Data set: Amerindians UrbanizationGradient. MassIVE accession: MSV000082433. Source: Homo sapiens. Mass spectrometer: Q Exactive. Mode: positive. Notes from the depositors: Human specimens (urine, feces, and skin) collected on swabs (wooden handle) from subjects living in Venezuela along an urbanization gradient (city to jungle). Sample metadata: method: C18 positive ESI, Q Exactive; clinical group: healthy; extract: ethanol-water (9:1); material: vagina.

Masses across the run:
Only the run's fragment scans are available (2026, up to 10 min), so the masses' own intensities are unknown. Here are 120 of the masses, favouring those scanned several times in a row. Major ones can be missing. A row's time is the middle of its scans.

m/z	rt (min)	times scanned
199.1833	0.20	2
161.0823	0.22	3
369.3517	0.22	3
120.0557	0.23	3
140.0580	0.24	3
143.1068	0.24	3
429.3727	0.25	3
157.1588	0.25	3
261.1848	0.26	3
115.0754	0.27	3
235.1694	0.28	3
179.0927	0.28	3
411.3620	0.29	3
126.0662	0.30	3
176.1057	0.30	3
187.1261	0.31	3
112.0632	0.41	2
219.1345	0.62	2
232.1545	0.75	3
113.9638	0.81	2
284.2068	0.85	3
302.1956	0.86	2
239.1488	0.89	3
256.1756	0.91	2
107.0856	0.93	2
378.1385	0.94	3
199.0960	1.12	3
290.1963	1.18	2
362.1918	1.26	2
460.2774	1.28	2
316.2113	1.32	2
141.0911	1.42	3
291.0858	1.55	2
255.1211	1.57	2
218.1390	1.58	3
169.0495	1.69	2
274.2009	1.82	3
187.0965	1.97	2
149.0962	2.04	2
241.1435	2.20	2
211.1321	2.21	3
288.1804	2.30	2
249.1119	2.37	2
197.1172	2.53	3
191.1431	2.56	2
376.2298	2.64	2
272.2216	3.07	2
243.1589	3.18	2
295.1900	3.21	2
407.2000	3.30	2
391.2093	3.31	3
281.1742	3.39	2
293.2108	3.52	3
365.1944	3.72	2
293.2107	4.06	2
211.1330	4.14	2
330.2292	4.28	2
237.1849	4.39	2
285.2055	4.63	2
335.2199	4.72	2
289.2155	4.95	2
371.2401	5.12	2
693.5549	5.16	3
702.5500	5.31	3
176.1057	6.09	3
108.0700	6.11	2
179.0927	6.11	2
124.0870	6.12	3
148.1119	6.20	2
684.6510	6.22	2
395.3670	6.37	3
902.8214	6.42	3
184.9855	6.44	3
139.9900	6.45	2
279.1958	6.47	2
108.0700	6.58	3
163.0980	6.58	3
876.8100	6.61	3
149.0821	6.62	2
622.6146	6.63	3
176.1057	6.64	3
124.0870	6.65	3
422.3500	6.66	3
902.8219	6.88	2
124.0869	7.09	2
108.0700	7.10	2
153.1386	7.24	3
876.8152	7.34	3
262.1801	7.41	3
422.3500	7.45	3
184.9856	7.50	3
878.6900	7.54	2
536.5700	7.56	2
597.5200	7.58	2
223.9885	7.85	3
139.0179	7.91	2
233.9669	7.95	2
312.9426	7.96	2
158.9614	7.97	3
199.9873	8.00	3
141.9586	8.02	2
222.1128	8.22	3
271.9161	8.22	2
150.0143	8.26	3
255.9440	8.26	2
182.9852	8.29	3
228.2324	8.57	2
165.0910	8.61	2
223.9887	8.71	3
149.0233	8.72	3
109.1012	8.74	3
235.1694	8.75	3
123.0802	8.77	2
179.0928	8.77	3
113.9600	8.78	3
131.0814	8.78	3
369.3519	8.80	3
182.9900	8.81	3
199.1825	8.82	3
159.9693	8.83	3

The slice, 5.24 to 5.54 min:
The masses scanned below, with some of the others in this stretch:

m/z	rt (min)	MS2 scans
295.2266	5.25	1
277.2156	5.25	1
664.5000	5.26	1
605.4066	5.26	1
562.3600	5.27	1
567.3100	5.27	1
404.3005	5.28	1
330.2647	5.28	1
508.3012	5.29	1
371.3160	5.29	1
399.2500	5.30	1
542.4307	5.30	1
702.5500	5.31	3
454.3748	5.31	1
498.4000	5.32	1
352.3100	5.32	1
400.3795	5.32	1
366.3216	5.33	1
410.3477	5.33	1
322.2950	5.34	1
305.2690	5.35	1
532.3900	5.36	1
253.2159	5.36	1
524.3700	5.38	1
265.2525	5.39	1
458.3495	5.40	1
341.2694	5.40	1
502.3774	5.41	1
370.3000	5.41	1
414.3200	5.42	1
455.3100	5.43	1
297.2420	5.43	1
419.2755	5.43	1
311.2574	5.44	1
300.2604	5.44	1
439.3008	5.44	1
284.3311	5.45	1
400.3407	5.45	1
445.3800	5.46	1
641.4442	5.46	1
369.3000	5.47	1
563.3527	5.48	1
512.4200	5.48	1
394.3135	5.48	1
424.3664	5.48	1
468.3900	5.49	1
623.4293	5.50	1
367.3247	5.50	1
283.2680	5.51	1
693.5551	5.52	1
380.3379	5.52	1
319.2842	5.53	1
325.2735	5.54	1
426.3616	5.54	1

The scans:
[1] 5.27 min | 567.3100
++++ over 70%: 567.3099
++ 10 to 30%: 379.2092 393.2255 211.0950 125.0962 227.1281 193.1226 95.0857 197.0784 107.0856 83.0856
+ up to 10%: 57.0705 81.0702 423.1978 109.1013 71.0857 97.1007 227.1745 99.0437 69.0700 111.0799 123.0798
Small ions: 107.0856 C8H11+, 95.0857 C7H11+, 83.0856 C6H11+, 81.0702 C6H9+, 57.0705 C4H9+.

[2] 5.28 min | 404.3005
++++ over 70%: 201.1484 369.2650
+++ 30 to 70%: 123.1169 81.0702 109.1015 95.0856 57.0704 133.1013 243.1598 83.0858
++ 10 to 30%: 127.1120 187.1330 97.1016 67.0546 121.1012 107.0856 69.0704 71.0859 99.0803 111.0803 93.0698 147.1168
Losses from the precursor: H2O + NH3 to 369.2650. Tentative composition C21H42NO6+.

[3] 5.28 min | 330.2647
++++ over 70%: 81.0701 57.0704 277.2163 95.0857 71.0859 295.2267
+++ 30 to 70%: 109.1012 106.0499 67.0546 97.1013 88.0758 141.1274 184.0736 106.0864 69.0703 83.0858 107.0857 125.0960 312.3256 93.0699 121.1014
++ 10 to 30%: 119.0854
Losses from the precursor: H2O + NH3 to 295.2267. Small ions: 109.1012 C8H13+, 95.0857 C7H11+, 81.0701 C6H9+, 71.0859 C5H11+, 57.0704 C4H9+. Candidate ion formulas, none certain: C18H36NO4+, score 0.63.

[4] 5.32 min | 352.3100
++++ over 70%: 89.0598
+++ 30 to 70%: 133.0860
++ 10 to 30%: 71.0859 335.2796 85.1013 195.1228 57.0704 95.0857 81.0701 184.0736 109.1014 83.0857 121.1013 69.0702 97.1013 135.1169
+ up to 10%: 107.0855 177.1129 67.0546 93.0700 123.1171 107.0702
Small ions: 95.0857 C7H11+, 89.0598 C4H9O2+, 85.1013 C6H13+, 71.0859 C5H11+, 57.0704 C4H9+.

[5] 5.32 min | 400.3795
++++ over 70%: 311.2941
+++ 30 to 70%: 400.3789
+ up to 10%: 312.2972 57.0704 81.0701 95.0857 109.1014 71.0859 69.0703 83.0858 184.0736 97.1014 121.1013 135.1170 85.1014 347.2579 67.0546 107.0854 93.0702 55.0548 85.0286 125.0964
Assigned product ions: 311.2941 C20H39O2+, 57.0704 C4H9+. C24H50NO3+; most likely C24H50NO3 as [M]+. No structure assigned. (p = 0.78).
Structure candidates for C24H50NO3 [M]+, most likely first:
2-hydroxyethyl-dimethyl-(2-octadecanoyloxyethyl)azanium, CCCCCCCCCCCCCCCCCC(=O)OCC[N+](C)(C)CCO 49%
something else 51%

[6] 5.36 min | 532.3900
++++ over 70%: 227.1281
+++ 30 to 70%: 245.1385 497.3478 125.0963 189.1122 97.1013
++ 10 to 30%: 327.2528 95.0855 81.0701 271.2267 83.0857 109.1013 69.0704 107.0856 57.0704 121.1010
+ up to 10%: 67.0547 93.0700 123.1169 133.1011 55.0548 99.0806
Small ions: 109.1013 C8H13+, 97.1013 C7H13+, 95.0855 C7H11+, 83.0857 C6H11+, 81.0701 C6H9+.

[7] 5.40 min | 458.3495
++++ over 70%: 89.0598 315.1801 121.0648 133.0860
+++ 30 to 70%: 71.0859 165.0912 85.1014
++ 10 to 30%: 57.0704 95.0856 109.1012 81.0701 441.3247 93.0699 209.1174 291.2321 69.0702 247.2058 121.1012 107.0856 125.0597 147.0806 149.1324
Losses from the precursor: NH3 to 441.3247. Assigned ions: 315.1801 C16H27O6+, 121.0648 C8H9O+. C25H48NO6+; most likely C25H44O6 as [M+NH4]+. No structure assigned. (p = 0.99).
Structure candidates for C25H44O6 [M+NH4]+, most likely first:
CCCCCCC(C)(C)c1ccc(OCCOCCOCCOCCOCCO)cc1 15%
CCCCCCCCCc1ccc(OCCOCCOCCOCCOCCO)cc1 12%
something else 73%

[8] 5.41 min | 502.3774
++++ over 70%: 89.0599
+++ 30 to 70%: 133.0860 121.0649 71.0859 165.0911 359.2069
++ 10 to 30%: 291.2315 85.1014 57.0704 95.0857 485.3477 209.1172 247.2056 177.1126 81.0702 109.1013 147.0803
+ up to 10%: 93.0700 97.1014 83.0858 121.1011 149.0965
[M+NH4]+ of C27H48O7; a weak lead is CCCCCCCCCc1ccc(OCCOCCOCCOCCOCCOCCO)cc1 or something close to it. (p = 0.52).
Structure candidates for C27H48O7 [M+NH4]+, most likely first:
CCCCCCCCCc1ccc(OCCOCCOCCOCCOCCOCCO)cc1 19%
CCCCCCC(C)(C)c1ccc(OCCOCCOCCOCCOCCOCCO)cc1 6%
CCCCCCCCCc1ccccc1OCCOCCOCCOCCOCCOCCO 3%
something else 72%

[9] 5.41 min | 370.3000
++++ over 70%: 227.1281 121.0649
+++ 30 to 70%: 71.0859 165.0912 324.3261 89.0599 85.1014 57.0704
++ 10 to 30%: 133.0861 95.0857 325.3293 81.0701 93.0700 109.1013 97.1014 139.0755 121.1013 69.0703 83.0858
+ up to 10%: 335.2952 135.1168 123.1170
Small ions: 95.0857 C7H11+, 89.0599 C4H9O2+, 85.1014 C6H13+, 71.0859 C5H11+, 57.0704 C4H9+.

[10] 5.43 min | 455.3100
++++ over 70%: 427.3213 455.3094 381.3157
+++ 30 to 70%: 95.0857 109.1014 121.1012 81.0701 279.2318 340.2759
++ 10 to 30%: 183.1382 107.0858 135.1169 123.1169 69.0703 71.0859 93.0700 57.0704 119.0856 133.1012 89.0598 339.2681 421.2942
Small ions: 135.1169 C10H15+, 109.1014 C8H13+, 107.0858 C8H11+, 95.0857 C7H11+, 81.0701 C6H9+. Candidate ion formulas, none certain: C22H48O7P+, score 0.20.

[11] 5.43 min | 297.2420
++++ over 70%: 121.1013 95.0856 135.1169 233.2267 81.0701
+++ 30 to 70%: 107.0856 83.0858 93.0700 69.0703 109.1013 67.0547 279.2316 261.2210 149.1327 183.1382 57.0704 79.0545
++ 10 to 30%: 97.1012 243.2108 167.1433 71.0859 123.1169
Losses from the precursor: H2O to 279.2316, 2 H2O to 261.2210, 3 H2O to 243.2108, CH2O2 + H2O to 233.2267. The ion is C18H33O3+. (p = 1.00)

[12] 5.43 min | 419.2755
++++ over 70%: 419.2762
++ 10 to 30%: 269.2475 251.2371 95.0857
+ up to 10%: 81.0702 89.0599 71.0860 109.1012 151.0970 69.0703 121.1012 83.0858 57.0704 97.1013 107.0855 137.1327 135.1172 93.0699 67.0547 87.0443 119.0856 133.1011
C23H40NaO5+; most likely C23H40O5 as [M+Na]+. No structure assigned. Another ion of the same compound would help confirm this. (p = 0.85)

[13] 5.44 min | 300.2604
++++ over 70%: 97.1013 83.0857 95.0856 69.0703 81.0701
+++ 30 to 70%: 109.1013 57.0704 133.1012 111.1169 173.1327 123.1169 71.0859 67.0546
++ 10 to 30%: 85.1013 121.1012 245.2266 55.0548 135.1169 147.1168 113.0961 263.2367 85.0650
Tentative composition C18H35O3+. The selected precursor is its M+1 isotope peak. (p = 0.75)

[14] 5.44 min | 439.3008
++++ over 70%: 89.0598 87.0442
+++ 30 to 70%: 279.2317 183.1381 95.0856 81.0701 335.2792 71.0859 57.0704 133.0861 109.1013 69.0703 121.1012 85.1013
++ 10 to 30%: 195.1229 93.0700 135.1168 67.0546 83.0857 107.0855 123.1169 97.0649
Small ions: 95.0856 C7H11+, 89.0598 C4H9O2+, 87.0442 C4H7O2+, 81.0701 C6H9+, 71.0859 C5H11+. Candidate ion formulas, none certain: C20H43N2O8+, score 0.19.

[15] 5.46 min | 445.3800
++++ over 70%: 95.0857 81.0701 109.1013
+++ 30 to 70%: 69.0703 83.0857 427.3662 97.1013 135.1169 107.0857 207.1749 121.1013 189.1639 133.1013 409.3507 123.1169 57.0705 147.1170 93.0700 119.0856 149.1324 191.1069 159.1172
Candidate ion formulas, none certain: C28H49N2O2+, score 0.65; C33H49+, score 0.26. The first would be C28H48N2O2 as [M+H]+. Under C28H49N2O2+: assigned ions: 427.3662 C28H47N2O+, 109.1013 C8H13+, 95.0857 C7H11+, 83.0857 C6H11+, 81.0701 C6H9+, 69.0703 C5H9+.

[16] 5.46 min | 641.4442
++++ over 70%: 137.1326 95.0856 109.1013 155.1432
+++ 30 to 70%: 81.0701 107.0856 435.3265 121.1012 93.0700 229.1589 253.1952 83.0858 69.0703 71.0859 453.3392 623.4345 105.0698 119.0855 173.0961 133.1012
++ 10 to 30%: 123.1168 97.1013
Losses from the precursor: H2O to 623.4345. Tentative composition C39H61O7+. Another ion of the same compound would help confirm this. (p = 0.87)

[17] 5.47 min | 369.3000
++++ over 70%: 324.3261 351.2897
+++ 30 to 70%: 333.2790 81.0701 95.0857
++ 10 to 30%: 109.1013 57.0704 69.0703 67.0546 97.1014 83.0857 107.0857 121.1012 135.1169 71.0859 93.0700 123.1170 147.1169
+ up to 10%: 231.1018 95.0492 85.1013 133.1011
Losses from the precursor: H2O to 351.2897, 2 H2O to 333.2790. The ion is C22H41O4+. (p = 0.99)

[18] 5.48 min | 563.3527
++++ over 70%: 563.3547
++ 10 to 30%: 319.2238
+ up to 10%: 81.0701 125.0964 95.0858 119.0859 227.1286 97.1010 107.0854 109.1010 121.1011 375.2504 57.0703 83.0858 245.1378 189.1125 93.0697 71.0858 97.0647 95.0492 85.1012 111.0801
Tentative composition C30H52NaO8+.

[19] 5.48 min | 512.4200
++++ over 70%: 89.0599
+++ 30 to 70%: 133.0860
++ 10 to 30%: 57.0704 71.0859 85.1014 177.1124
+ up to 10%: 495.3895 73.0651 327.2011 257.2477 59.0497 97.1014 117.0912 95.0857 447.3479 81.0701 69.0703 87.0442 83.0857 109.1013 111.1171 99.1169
Fragments: 89.0599 C4H9O2+, 57.0704 C4H9+. [M+NH4]+ of C26H54O8; a weak lead is Dodecylheptaglycol, CCCCCCCCCCCCOCCOCCOCCOCCOCCOCCOCCO or something close to it. (p = 0.53) Likely class: Organooxygen compounds.

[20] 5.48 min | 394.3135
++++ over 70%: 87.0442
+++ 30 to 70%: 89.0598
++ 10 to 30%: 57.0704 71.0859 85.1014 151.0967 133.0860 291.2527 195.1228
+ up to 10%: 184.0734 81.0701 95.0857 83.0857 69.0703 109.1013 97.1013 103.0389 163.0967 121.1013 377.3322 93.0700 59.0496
Small ions: 89.0598 C4H9O2+, 87.0442 C4H7O2+, 85.1014 C6H13+, 71.0859 C5H11+, 57.0704 C4H9+. Candidate ion formulas, none certain: C20H44NO6+, score 0.30.

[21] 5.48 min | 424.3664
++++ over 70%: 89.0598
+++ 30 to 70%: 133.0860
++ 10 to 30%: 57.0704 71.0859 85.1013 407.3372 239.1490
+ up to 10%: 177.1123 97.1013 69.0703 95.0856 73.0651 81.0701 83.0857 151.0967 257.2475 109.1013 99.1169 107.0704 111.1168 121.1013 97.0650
[M+NH4]+ of C22H46O6; a weak lead is Laureth-5, CCCCCCCCCCCCOCCOCCOCCOCCOCCO or something close to it. This scan alone may not settle the call. (p = 0.55).
Structure candidates for C22H46O6 [M+NH4]+, most likely first:
Laureth-5, CCCCCCCCCCCCOCCOCCOCCOCCOCCO 31%
CCCCCCCCCCC(C)OCCOCCOCCOCCOCCO 10%
CCCCCCCCCC(CC)OCCOCCOCCOCCOCCO 6%
CCCCCCCC(CCCC)OCCOCCOCCOCCOCCO 3%
something else 50%

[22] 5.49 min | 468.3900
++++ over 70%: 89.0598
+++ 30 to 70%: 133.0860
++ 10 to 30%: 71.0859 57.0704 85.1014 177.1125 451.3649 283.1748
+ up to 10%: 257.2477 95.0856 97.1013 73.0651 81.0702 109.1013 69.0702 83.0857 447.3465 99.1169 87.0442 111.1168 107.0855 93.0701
Losses from the precursor: NH3 to 451.3649. [M+NH4]+ of C24H50O7; a weak lead is Hexaethylene glycol monododecyl ether, CCCCCCCCCCCCOCCOCCOCCOCCOCCOCCO or something close to it. (p = 0.56)

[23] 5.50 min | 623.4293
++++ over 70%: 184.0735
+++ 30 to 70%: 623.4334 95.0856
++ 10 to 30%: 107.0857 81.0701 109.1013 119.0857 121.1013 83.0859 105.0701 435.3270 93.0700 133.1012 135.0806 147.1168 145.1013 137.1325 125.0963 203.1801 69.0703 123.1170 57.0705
Small ions: 119.0857 C9H11+, 109.1013 C8H13+, 107.0857 C8H11+, 95.0856 C7H11+, 81.0701 C6H9+. Candidate ion formulas, none certain: C39H59O6+, score 0.56. The first would be C39H58O6 as [M+H]+.

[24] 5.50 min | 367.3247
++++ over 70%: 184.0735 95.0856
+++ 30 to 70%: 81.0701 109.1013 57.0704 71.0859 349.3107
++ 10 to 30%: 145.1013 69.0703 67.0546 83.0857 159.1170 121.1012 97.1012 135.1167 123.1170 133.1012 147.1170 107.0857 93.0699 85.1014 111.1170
Small ions: 109.1013 C8H13+, 95.0856 C7H11+, 81.0701 C6H9+, 71.0859 C5H11+, 57.0704 C4H9+.

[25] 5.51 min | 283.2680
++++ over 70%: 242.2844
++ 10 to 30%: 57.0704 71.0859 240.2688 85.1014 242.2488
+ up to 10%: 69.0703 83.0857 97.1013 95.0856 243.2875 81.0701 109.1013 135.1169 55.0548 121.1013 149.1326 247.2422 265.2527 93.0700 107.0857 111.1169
Small ions: 71.0859 C5H11+, 69.0703 C5H9+, 57.0704 C4H9+.

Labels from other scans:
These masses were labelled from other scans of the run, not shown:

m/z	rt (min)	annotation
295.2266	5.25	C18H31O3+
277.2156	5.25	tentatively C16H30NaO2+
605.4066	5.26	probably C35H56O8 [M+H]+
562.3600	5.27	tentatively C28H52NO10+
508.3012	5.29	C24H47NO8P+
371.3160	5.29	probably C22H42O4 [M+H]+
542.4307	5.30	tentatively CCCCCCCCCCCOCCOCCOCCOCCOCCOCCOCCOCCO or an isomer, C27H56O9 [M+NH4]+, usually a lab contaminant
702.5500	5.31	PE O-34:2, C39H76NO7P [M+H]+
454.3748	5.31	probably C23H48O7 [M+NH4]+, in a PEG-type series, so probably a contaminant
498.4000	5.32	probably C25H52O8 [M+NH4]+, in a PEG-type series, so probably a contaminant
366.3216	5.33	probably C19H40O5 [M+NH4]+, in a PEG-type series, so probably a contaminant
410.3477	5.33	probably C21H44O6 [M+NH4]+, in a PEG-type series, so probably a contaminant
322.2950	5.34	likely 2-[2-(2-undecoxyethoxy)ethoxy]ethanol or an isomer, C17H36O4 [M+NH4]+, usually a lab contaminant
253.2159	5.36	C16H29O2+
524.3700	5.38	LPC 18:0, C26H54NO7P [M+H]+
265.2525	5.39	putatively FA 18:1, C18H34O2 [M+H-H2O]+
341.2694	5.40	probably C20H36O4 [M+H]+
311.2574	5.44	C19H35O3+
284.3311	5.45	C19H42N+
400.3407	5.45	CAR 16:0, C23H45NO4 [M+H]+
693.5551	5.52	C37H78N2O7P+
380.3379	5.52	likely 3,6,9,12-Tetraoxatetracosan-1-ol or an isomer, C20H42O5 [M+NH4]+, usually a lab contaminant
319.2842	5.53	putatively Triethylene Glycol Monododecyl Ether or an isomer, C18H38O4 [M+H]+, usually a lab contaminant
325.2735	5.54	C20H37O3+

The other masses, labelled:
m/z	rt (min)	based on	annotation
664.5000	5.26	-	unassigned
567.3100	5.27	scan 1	unassigned
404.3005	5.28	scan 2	tentatively C21H42NO6+
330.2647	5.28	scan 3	unassigned
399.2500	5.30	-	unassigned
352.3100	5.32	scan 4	unassigned
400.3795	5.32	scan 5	probably C24H50NO3 [M]+
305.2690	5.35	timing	probably [M+H]+ of the molecule that gives 322.2950 (likely 2-[2-(2-undecoxyethoxy)ethoxy]ethanol or an isomer), usually a lab contaminant
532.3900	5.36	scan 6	unassigned
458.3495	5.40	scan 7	probably C25H44O6 [M+NH4]+
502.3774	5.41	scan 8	tentatively CCCCCCCCCc1ccc(OCCOCCOCCOCCOCCOCCO)cc1 or an isomer, C27H48O7 [M+NH4]+, usually a lab contaminant
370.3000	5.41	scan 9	unassigned
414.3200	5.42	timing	probably [M+NH4]+ of the molecule that gives 419.2755 (C23H40O5)
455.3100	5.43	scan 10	unassigned
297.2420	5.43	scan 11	C18H33O3+
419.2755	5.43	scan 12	probably C23H40O5 [M+Na]+
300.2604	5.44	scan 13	perhaps an isotope peak of C18H35O3+
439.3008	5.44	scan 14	unassigned
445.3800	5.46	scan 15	unassigned
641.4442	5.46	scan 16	tentatively C39H61O7+
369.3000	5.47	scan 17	C22H41O4+
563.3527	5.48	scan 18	tentatively C30H52NaO8+
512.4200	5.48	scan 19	tentatively Dodecylheptaglycol or an isomer, C26H54O8 [M+NH4]+, usually a lab contaminant
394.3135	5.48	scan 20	unassigned
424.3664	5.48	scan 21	tentatively Laureth-5 or an isomer, C22H46O6 [M+NH4]+, usually a lab contaminant
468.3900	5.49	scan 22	tentatively Hexaethylene glycol monododecyl ether or an isomer, C24H50O7 [M+NH4]+, usually a lab contaminant
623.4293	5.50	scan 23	unassigned
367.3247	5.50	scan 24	unassigned
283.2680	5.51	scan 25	unassigned
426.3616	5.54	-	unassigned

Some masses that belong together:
- At 5.34 min, 2 masses probably come from one molecule, likely 2-[2-(2-undecoxyethoxy)ethoxy]ethanol or an isomer (C17H36O4), usually a lab contaminant: 322.2950 [M+NH4]+ and 305.2690 [M+H]+.
- At 5.43 min, 2 masses probably come from one molecule, C23H40O5: 419.2755 [M+Na]+ and 414.3200 [M+NH4]+.